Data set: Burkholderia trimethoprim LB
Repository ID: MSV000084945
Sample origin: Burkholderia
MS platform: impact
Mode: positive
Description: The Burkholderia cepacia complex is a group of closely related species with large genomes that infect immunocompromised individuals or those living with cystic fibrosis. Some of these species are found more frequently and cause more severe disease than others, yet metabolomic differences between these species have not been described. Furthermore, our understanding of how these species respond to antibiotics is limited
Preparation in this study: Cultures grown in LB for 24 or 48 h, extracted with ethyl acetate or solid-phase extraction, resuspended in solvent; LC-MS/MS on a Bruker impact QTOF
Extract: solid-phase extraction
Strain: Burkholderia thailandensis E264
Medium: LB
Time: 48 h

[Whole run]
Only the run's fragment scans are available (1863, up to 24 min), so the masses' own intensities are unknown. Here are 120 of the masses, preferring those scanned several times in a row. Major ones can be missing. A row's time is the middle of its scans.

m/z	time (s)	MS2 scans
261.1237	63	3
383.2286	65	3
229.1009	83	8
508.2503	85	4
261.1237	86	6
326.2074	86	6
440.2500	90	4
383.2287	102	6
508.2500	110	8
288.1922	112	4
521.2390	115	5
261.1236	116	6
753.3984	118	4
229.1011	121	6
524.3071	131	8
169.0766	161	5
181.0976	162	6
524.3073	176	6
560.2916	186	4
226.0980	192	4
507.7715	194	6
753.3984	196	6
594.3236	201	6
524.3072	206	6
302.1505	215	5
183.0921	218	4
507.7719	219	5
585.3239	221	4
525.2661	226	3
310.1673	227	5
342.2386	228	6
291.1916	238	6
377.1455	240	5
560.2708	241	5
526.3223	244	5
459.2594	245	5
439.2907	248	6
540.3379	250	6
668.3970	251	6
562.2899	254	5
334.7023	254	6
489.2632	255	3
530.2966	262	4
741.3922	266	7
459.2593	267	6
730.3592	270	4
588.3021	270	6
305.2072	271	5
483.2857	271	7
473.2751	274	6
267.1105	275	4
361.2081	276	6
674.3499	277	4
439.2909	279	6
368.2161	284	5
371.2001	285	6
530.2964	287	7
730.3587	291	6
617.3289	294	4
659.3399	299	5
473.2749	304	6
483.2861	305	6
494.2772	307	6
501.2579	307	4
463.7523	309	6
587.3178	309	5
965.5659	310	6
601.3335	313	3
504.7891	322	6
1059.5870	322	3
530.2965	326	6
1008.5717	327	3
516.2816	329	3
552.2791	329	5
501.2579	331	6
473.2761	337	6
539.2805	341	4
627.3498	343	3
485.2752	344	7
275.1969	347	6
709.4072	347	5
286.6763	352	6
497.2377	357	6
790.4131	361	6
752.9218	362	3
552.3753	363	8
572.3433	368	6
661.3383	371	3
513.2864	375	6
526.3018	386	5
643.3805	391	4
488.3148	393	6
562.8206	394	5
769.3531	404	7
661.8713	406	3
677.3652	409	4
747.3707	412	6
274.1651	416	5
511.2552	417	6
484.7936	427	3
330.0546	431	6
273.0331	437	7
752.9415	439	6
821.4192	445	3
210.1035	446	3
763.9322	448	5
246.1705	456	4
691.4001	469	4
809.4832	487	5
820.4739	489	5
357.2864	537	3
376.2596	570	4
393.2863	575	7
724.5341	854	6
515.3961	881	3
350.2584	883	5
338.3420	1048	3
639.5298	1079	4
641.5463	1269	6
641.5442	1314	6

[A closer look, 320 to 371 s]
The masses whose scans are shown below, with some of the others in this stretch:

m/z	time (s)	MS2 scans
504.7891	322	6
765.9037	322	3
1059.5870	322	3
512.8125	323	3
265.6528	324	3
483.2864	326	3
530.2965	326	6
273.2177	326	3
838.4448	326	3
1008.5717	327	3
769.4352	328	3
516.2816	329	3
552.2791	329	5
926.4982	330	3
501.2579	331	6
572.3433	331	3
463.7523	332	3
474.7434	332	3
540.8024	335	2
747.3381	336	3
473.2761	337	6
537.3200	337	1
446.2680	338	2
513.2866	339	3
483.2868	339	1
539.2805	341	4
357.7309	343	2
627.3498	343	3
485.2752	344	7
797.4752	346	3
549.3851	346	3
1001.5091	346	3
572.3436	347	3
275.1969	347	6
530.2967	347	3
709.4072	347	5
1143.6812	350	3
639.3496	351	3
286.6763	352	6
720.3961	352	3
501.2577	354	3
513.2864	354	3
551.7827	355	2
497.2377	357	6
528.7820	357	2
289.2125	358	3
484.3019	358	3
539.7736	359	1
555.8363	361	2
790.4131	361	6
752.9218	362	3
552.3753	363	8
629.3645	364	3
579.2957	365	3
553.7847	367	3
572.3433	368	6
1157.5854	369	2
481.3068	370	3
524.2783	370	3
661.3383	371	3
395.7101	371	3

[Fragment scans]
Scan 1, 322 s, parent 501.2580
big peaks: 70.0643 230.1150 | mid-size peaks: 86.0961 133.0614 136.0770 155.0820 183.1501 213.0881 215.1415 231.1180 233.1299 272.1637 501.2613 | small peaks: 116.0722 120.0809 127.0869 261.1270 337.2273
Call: Low-mass fragments fit 136.0770 C8H10NO+, 86.0961 C5H12N+.

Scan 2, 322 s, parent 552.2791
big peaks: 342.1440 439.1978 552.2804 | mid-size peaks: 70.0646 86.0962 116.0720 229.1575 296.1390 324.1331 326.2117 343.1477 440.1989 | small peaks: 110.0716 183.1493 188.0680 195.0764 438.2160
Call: [M+Na]+ of C27H39N5O6; a weak lead is CCC(C)C(NC(=O)C1CCCN1C(=O)C(Cc1ccccc1)NC(=O)C1CCCN1C(=O)CN)C(=O)O or something close to it. (p = 0.51).
Candidates for C27H39N5O6 [M+Na]+, with the chance of each: CC(C)CC(NC(=O)C1CCCN1C(=O)C(Cc1ccccc1)NC(=O)C1CCCN1C(=O)CN)C(=O)O, p=0.06; CCC(C)C(NC(=O)C1CCCN1C(=O)C(Cc1ccccc1)NC(=O)C1CCCN1C(=O)CN)C(=O)O, p=0.06; CCC(C)C(NC(=O)C1CCCN1C(=O)C(Cc1ccccc1)NC(=O)CNC(=O)C1CCCN1)C(=O)O (in silico), p=0.05; other, p=0.83
Annotated peaks: 70.0646 C4H8N+; 86.0962 C5H12N+; 110.0716 C5H8N3+; 116.0720 C5H10NO2+; 195.0764 C9H11N2O3+; 229.1575 C14H22NaO+; 342.1440 C16H21N3NaO4+; 552.2804 precursor

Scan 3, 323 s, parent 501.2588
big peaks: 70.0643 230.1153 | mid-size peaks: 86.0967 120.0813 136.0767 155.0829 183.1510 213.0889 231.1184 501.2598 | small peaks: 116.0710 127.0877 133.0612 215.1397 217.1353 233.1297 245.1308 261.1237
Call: Low-mass fragments fit 136.0767 C8H10NO+, 86.0967 C5H12N+.

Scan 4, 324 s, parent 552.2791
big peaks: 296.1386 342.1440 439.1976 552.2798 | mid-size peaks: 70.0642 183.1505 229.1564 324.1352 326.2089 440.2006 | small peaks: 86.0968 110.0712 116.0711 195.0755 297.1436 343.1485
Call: Ion C27H39N5NaO6+, likely [M+Na]+ of C27H39N5O6; structure open. (p = 0.95).
Candidates for C27H39N5O6 [M+Na]+, with the chance of each: CCC(C)C(NC(=O)C1CCCN1C(=O)C(Cc1ccccc1)NC(=O)CNC(=O)C1CCCN1)C(=O)O (in silico), p=0.07; CCC(C)C(NC(=O)C1CCCN1C(=O)C(Cc1ccccc1)NC(=O)C1CCCN1C(=O)CN)C(=O)O, p=0.04; CC(C)CC(NC(=O)C1CCCN1C(=O)C(Cc1ccccc1)NC(=O)CNC(=O)C1CCCN1)C(=O)O (in silico), p=0.03; other, p=0.86
Annotated peaks: 86.0968 C5H12N+; 110.0712 C5H8N3+; 116.0711 C5H10NO2+; 195.0755 C7H12N2NaO3+; 296.1386 C15H19N3NaO2+; 324.1352 C18H18N3O3+; 342.1440 C16H21N3NaO4+; 552.2798 precursor

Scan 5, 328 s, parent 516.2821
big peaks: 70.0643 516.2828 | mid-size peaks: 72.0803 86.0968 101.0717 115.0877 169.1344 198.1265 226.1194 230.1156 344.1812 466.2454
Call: Best ion formula, uncertain: C26H38N5O6+. Another ion of the same compound would help confirm this. (p = 0.54).
Annotated peaks: 72.0803 C4H10N+; 86.0968 C5H12N+; 101.0717 C4H9N2O+; 115.0877 C5H11N2O+; 169.1344 C9H17N2O+; 226.1194 C10H16N3O3+; 344.1812 C15H26N3O6+; 466.2454 C25H32N5O4+; 516.2828 precursor

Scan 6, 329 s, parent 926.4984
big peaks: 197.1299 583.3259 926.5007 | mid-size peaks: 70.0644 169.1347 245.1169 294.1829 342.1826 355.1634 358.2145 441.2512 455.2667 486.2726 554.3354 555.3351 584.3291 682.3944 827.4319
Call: Best ion formula, uncertain: C45H68N9O12+. (p = 0.70).
Candidates for C45H67N9O12 [M+H]+, with the chance of each: CCC(C)C(NC(=O)C(Cc1ccccc1)NC(=O)C1CCCN1C(=O)C1CCCN1C(=O)C(N)C(C)C)C(=O)NC(CCC(N)=O)C(=O)N1CCCC1C(=O)NC(CCC(=O)O)C(=O)O, p=0.11; CC(C)CC(NC(=O)C(Cc1ccccc1)NC(=O)C1CCCN1C(=O)C1CCCN1C(=O)C(N)C(C)C)C(=O)NC(CCC(N)=O)C(=O)N1CCCC1C(=O)NC(CCC(=O)O)C(=O)O (in silico), p=0.03; other, p=0.86
Annotated peaks: 169.1347 C9H17N2O+; 197.1299 C10H17N2O2+; 294.1829 C15H24N3O3+; 342.1826 C19H24N3O3+; 358.2145 C20H28N3O3+; 827.4319 C40H59N8O11+; 926.5007 precursor

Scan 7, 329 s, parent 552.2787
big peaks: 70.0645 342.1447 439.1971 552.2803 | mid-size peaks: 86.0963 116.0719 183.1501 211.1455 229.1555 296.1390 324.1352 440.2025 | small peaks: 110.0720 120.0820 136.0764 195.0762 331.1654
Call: [M+Na]+ of C27H39N5O6; a weak lead is CCC(C)C(NC(=O)C1CCCN1C(=O)C(Cc1ccccc1)NC(=O)C1CCCN1C(=O)CN)C(=O)O or something close to it. (p = 0.51).
Candidates for C27H39N5O6 [M+Na]+, with the chance of each: CC(C)CC(NC(=O)C1CCCN1C(=O)C(Cc1ccccc1)NC(=O)C1CCCN1C(=O)CN)C(=O)O, p=0.06; CCC(C)C(NC(=O)C1CCCN1C(=O)C(Cc1ccccc1)NC(=O)C1CCCN1C(=O)CN)C(=O)O, p=0.06; CCC(C)C(NC(=O)C1CCCN1C(=O)C(Cc1ccccc1)NC(=O)CNC(=O)C1CCCN1)C(=O)O (in silico), p=0.05; other, p=0.83
Annotated peaks: 70.0645 C4H8N+; 86.0963 C5H12N+; 110.0720 C5H8N3+; 116.0719 C5H10NO2+; 136.0764 C8H10NO+; 229.1555 C11H21N2O3+; 324.1352 C18H18N3O3+; 552.2803 precursor

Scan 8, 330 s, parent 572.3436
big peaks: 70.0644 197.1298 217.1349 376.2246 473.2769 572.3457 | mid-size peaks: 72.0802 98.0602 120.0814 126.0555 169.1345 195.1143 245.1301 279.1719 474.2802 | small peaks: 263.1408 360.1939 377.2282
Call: [M+H]+ of C30H45N5O6; a weak lead is CC(C)CC(NC(=O)C(Cc1ccccc1)NC(=O)C1CCCN1C(=O)C1CCCN1C(=O)C(N)C(C)C)C(=O)O or something close to it. (p = 0.62). Likely class: Polypeptides.
Annotated peaks: 70.0644 C4H8N+; 72.0802 C4H10N+; 98.0602 C5H8NO+; 126.0555 C6H8NO2+; 169.1345 C9H17N2O+; 195.1143 C10H15N2O2+; 197.1298 C10H17N2O2+; 217.1349 C13H17N2O+; 245.1301 C14H17N2O2+; 263.1408 C14H19N2O3+; 279.1719 C15H23N2O3+; 360.1939 C19H26N3O4+; 376.2246 C20H30N3O4+; 473.2769 C25H37N4O5+; 572.3457 precursor

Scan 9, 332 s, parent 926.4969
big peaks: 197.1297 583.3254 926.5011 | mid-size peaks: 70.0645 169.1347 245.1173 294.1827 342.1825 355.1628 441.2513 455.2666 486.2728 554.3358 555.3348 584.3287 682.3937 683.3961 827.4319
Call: Best ion formula, uncertain: C45H68N9O12+. (p = 0.70).
Candidates for C45H67N9O12 [M+H]+, with the chance of each: CCC(C)C(NC(=O)C(Cc1ccccc1)NC(=O)C1CCCN1C(=O)C1CCCN1C(=O)C(N)C(C)C)C(=O)NC(CCC(N)=O)C(=O)N1CCCC1C(=O)NC(CCC(=O)O)C(=O)O, p=0.11; CC(C)CC(NC(=O)C(Cc1ccccc1)NC(=O)C1CCCN1C(=O)C1CCCN1C(=O)C(N)C(C)C)C(=O)NC(CCC(N)=O)C(=O)N1CCCC1C(=O)NC(CCC(=O)O)C(=O)O (in silico), p=0.03; other, p=0.86
Annotated peaks: 70.0645 C4H8N+; 169.1347 C9H17N2O+; 197.1297 C10H17N2O2+; 245.1173 C15H17O3+; 294.1827 C15H24N3O3+; 342.1825 C19H24N3O3+; 827.4319 C40H59N8O11+; 926.5011 precursor

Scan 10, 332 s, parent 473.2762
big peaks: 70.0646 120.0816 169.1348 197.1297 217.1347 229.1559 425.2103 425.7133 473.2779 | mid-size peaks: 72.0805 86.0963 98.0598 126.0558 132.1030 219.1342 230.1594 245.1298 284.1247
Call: Ion C25H37N4O5+, likely [M+H]+ of C25H36N4O5; structure open. (p = 0.98). Likely class: Polypeptides.
Candidates for C25H36N4O5 [M+H]+, with the chance of each: CCC(C)C(NC(=O)C1CCCN1C(=O)C1CCCN1C(=O)C(N)Cc1ccccc1)C(=O)O (in silico), p=0.09; CC(C)CC(NC(=O)C1CCCN1C(=O)C1CCCN1C(=O)C(N)Cc1ccccc1)C(=O)O (in silico), p=0.04; other, p=0.87
Annotated peaks: 70.0646 C4H8N+; 72.0805 C4H10N+; 86.0963 C5H12N+; 98.0598 C5H8NO+; 126.0558 C6H8NO2+; 132.1030 C6H14NO2+; 169.1348 C9H17N2O+; 197.1297 C10H17N2O2+; 217.1347 C13H17N2O+; 219.1342 C9H19N2O4+; 229.1559 C11H21N2O3+; 245.1298 C14H17N2O2+; 284.1247 C12H18N3O5+; 473.2779 precursor

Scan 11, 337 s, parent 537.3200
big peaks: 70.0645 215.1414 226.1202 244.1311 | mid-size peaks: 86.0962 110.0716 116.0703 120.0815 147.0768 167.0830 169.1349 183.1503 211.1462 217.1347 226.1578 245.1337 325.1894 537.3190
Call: Low-mass fragments fit 169.1349 C9H17N2O+, 147.0768 C5H11N2O3+, 116.0703 C5H10NO2+, 110.0716 C5H8N3+, 86.0962 C5H12N+.

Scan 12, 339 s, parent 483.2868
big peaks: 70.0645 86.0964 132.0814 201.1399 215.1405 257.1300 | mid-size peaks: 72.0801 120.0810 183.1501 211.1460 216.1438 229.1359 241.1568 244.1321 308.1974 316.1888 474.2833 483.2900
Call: Low-mass fragments fit 132.0814 C9H10N+, 86.0964 C5H12N+. Often a marker: 86.0964 (leucine or isoleucine immonium); isomers are possible.

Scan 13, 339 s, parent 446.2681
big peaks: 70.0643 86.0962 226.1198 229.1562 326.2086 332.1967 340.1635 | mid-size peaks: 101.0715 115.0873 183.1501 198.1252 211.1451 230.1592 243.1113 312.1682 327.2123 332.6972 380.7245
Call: Low-mass fragments fit 115.0873 C5H11N2O+, 101.0715 C4H9N2O+, 86.0962 C5H12N+. Often a marker: 86.0962 (leucine or isoleucine immonium); isomers are possible.

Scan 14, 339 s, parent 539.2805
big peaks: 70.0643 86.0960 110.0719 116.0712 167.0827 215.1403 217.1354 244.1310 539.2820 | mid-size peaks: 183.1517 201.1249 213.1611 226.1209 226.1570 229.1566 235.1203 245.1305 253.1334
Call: Low-mass fragments fit 116.0712 C5H10NO2+, 86.0960 C5H12N+. Often a marker: 86.0960 (leucine or isoleucine immonium); isomers are possible.

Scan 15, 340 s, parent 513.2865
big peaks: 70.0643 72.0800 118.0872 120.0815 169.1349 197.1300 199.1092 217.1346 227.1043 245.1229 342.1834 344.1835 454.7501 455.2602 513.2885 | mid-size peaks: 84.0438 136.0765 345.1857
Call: Low-mass fragments fit 169.1349 C9H17N2O+, 136.0765 C8H10NO+, 118.0872 C5H12NO2+. Often a marker: 136.0765 (tyrosine immonium); isomers are possible.

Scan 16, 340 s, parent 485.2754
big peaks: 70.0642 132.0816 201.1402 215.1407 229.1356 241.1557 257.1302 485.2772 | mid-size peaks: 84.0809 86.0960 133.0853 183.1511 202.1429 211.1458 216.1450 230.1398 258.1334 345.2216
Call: Ion C26H37N4O5+, likely [M+H]+ of C26H36N4O5; structure open. (p = 0.84). Likely class: Carboxylic acids and derivatives.
Annotated peaks: 84.0809 C5H10N+; 86.0960 C5H12N+; 132.0816 C9H10N+; 201.1402 C13H17N2+; 211.1458 C11H19N2O2+; 215.1407 C10H19N2O3+; 229.1356 C14H17N2O+; 241.1557 C12H21N2O3+; 257.1302 C15H17N2O2+; 485.2772 precursor

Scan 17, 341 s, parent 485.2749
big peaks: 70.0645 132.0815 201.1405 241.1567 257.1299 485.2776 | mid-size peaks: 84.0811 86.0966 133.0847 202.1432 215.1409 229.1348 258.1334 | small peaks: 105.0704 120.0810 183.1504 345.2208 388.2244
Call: Ion C26H37N4O5+, likely [M+H]+ of C26H36N4O5; structure open. (p = 0.85). Likely class: Carboxylic acids and derivatives.
Annotated peaks: 70.0645 C4H8N+; 84.0811 C5H10N+; 86.0966 C5H12N+; 105.0704 C8H9+; 132.0815 C9H10N+; 215.1409 C10H19N2O3+; 229.1348 C14H17N2O+; 241.1567 C12H21N2O3+; 257.1299 C15H17N2O2+; 388.2244 C21H30N3O4+; 485.2776 precursor

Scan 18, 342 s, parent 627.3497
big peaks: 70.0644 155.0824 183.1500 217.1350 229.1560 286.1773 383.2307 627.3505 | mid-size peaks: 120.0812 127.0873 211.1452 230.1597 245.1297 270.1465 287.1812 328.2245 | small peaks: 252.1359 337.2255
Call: [M+H]+ of C32H46N6O7; a weak lead is Isoleucine, L-prolyl-phenylalanyl-prolylglycyl-prolyl-, CCC(C)C(NC(=O)C1CCCN1C(=O)CNC(=O)C1CCCN1C(=O)C(Cc1ccccc1)NC(=O)C1CCCN1)C(=O)O or something close to it. (p = 0.70).
Annotated peaks: 70.0644 C4H8N+; 127.0873 C6H11N2O+; 155.0824 C7H11N2O2+; 211.1452 C11H19N2O2+; 217.1350 C13H17N2O+; 229.1560 C11H21N2O3+; 245.1297 C14H17N2O2+; 252.1359 C12H18N3O3+; 270.1465 C12H20N3O4+; 286.1773 C13H24N3O4+; 328.2245 C16H30N3O4+; 337.2255 C17H29N4O3+; 383.2307 C18H31N4O5+; 627.3505 precursor

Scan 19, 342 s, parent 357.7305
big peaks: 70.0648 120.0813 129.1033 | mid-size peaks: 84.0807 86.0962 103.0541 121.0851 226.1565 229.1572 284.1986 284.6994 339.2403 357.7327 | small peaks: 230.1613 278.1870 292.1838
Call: Low-mass fragments fit 129.1033 C6H13N2O+, 103.0541 C8H7+, 86.0962 C5H12N+, 84.0807 C5H10N+, 70.0648 C4H8N+. Often a marker: 70.0648 (proline immonium); isomers are possible.

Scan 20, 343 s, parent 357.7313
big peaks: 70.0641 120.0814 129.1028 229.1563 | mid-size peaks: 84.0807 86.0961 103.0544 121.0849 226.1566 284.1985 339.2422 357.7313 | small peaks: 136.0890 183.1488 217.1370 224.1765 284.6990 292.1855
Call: Low-mass fragments fit 129.1028 C6H13N2O+, 103.0544 C8H7+, 86.0961 C5H12N+, 84.0807 C5H10N+.

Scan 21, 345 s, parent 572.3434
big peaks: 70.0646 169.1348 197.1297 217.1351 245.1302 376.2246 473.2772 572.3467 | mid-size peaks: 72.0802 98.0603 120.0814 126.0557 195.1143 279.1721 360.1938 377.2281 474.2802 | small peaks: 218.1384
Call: [M+H]+ of C30H45N5O6; a weak lead is CC(C)CC(NC(=O)C(Cc1ccccc1)NC(=O)C1CCCN1C(=O)C1CCCN1C(=O)C(N)C(C)C)C(=O)O or something close to it. (p = 0.62). Likely class: Polypeptides.
Annotated peaks: 70.0646 C4H8N+; 72.0802 C4H10N+; 98.0603 C5H8NO+; 126.0557 C6H8NO2+; 169.1348 C9H17N2O+; 195.1143 C10H15N2O2+; 197.1297 C10H17N2O2+; 217.1351 C13H17N2O+; 245.1302 C14H17N2O2+; 279.1721 C15H23N2O3+; 360.1938 C19H26N3O4+; 376.2246 C20H30N3O4+; 473.2772 C25H37N4O5+; 572.3467 precursor

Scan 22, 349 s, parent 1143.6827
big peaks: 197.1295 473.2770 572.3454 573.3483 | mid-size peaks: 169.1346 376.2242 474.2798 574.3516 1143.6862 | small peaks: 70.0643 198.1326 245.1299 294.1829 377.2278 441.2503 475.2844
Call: Comes out with scan 21, and the two masses fit one molecule, C30H45N5O6, as [M+H]+ there and [2M+H]+ here. That would make the ion C60H91N10O12+.

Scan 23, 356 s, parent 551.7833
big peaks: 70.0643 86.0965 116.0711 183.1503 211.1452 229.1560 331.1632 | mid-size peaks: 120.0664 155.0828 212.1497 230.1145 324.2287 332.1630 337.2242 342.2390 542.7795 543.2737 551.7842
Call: Low-mass fragments fit 116.0711 C5H10NO2+, 86.0965 C5H12N+. Often a marker: 86.0965 (leucine or isoleucine immonium); isomers are possible.

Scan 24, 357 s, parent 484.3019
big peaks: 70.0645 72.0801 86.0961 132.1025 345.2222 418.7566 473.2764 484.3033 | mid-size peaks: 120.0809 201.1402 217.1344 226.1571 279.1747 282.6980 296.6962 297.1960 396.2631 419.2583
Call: Low-mass fragments fit 132.1025 C6H14NO2+, 86.0961 C5H12N+. Often a marker: 86.0961 (leucine or isoleucine immonium); isomers are possible.

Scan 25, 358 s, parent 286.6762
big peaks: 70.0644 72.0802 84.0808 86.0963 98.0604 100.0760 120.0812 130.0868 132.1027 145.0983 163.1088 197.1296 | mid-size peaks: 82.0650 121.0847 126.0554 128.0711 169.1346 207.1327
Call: Low-mass fragments fit 86.0963 C5H12N+, 84.0808 C5H10N+, 82.0650 C5H8N+. Often a marker: 86.0963 (leucine or isoleucine immonium), 84.0808 (lysine or pipecolate immonium); isomers are possible.

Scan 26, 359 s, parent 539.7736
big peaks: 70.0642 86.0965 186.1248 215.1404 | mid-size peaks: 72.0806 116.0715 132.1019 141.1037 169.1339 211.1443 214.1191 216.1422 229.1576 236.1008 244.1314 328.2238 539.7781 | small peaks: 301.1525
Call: Low-mass fragments fit 116.0715 C5H10NO2+, 86.0965 C5H12N+, 72.0806 C4H10N+. Often a marker: 86.0965 (leucine or isoleucine immonium); isomers are possible.

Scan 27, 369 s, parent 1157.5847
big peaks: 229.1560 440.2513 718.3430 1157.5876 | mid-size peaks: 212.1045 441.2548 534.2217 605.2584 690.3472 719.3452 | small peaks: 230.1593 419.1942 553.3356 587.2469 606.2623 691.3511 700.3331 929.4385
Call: Best ion formula, uncertain: C53H81N12O17+. (p = 0.51).
Annotated peaks: 212.1045 C9H14N3O3+; 229.1560 C11H21N2O3+; 1157.5876 precursor

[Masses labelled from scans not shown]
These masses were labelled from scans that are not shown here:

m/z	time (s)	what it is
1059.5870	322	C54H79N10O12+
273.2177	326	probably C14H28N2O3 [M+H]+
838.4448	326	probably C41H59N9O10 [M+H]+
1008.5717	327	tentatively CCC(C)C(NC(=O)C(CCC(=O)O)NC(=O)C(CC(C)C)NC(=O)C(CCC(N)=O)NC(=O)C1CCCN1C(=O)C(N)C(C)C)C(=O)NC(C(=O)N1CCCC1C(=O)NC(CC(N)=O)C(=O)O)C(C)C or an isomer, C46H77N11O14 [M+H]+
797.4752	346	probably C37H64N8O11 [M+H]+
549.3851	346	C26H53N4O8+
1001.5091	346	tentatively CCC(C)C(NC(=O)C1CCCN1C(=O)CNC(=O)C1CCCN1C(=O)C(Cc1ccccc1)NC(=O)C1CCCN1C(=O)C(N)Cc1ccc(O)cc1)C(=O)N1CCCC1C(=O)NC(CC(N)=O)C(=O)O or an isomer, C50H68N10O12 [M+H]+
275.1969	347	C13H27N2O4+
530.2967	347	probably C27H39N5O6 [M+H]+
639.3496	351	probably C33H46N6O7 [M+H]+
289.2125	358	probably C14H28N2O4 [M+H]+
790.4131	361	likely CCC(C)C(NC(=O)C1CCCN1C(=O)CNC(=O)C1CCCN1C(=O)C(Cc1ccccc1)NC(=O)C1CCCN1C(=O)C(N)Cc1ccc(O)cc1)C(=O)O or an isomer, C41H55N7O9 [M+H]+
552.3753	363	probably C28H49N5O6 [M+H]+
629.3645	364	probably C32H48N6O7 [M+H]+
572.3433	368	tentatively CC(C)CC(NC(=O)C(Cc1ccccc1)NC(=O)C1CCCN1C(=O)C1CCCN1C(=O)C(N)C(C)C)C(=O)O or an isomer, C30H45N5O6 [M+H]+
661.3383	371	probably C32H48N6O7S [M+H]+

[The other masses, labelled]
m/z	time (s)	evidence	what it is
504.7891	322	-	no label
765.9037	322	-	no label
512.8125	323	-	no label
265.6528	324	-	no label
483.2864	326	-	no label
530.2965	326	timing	probably [M+H]+ of the molecule that gives 552.2791 (C27H39N5O6)
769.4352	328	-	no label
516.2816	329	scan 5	tentatively C26H38N5O6+
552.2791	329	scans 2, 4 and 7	tentatively CCC(C)C(NC(=O)C1CCCN1C(=O)C(Cc1ccccc1)NC(=O)C1CCCN1C(=O)CN)C(=O)O or an isomer, C27H39N5O6 [M+Na]+
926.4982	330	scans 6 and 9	tentatively C45H68N9O12+
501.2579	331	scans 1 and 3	no label
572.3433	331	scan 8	tentatively CC(C)CC(NC(=O)C(Cc1ccccc1)NC(=O)C1CCCN1C(=O)C1CCCN1C(=O)C(N)C(C)C)C(=O)O or an isomer, C30H45N5O6 [M+H]+
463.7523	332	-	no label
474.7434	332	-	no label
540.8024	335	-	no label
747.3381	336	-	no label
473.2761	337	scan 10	probably C25H36N4O5 [M+H]+
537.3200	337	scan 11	no label
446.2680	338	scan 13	no label
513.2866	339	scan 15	no label
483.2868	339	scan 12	no label
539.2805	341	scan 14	no label
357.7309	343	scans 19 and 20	no label
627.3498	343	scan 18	tentatively Isoleucine, L-prolyl-phenylalanyl-prolylglycyl-prolyl- or an isomer, C32H46N6O7 [M+H]+
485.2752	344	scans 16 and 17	probably C26H36N4O5 [M+H]+
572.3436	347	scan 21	tentatively CC(C)CC(NC(=O)C(Cc1ccccc1)NC(=O)C1CCCN1C(=O)C1CCCN1C(=O)C(N)C(C)C)C(=O)O or an isomer, C30H45N5O6 [M+H]+
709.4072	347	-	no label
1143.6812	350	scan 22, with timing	probably [2M+H]+ of the molecule that gives 572.3436 (C30H45N5O6)
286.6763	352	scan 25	no label
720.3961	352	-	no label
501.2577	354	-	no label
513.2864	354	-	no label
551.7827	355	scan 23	no label
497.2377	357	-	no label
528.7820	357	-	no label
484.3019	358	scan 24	no label
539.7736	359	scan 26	no label
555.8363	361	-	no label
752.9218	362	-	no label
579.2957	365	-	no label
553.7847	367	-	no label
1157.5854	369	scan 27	tentatively C53H81N12O17+
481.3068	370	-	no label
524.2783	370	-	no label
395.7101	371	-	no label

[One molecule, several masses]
- At 329 s, 2 masses probably come from one molecule, tentatively CCC(C)C(NC(=O)C1CCCN1C(=O)C(Cc1ccccc1)NC(=O)C1CCCN1C(=O)CN)C(=O)O or an isomer (C27H39N5O6): 552.2791 [M+Na]+ and 530.2965 [M+H]+.
- At 347 s, 2 masses probably come from one molecule, tentatively CC(C)CC(NC(=O)C(Cc1ccccc1)NC(=O)C1CCCN1C(=O)C1CCCN1C(=O)C(N)C(C)C)C(=O)O or an isomer (C30H45N5O6): 572.3436 [M+H]+ and 1143.6812 [2M+H]+.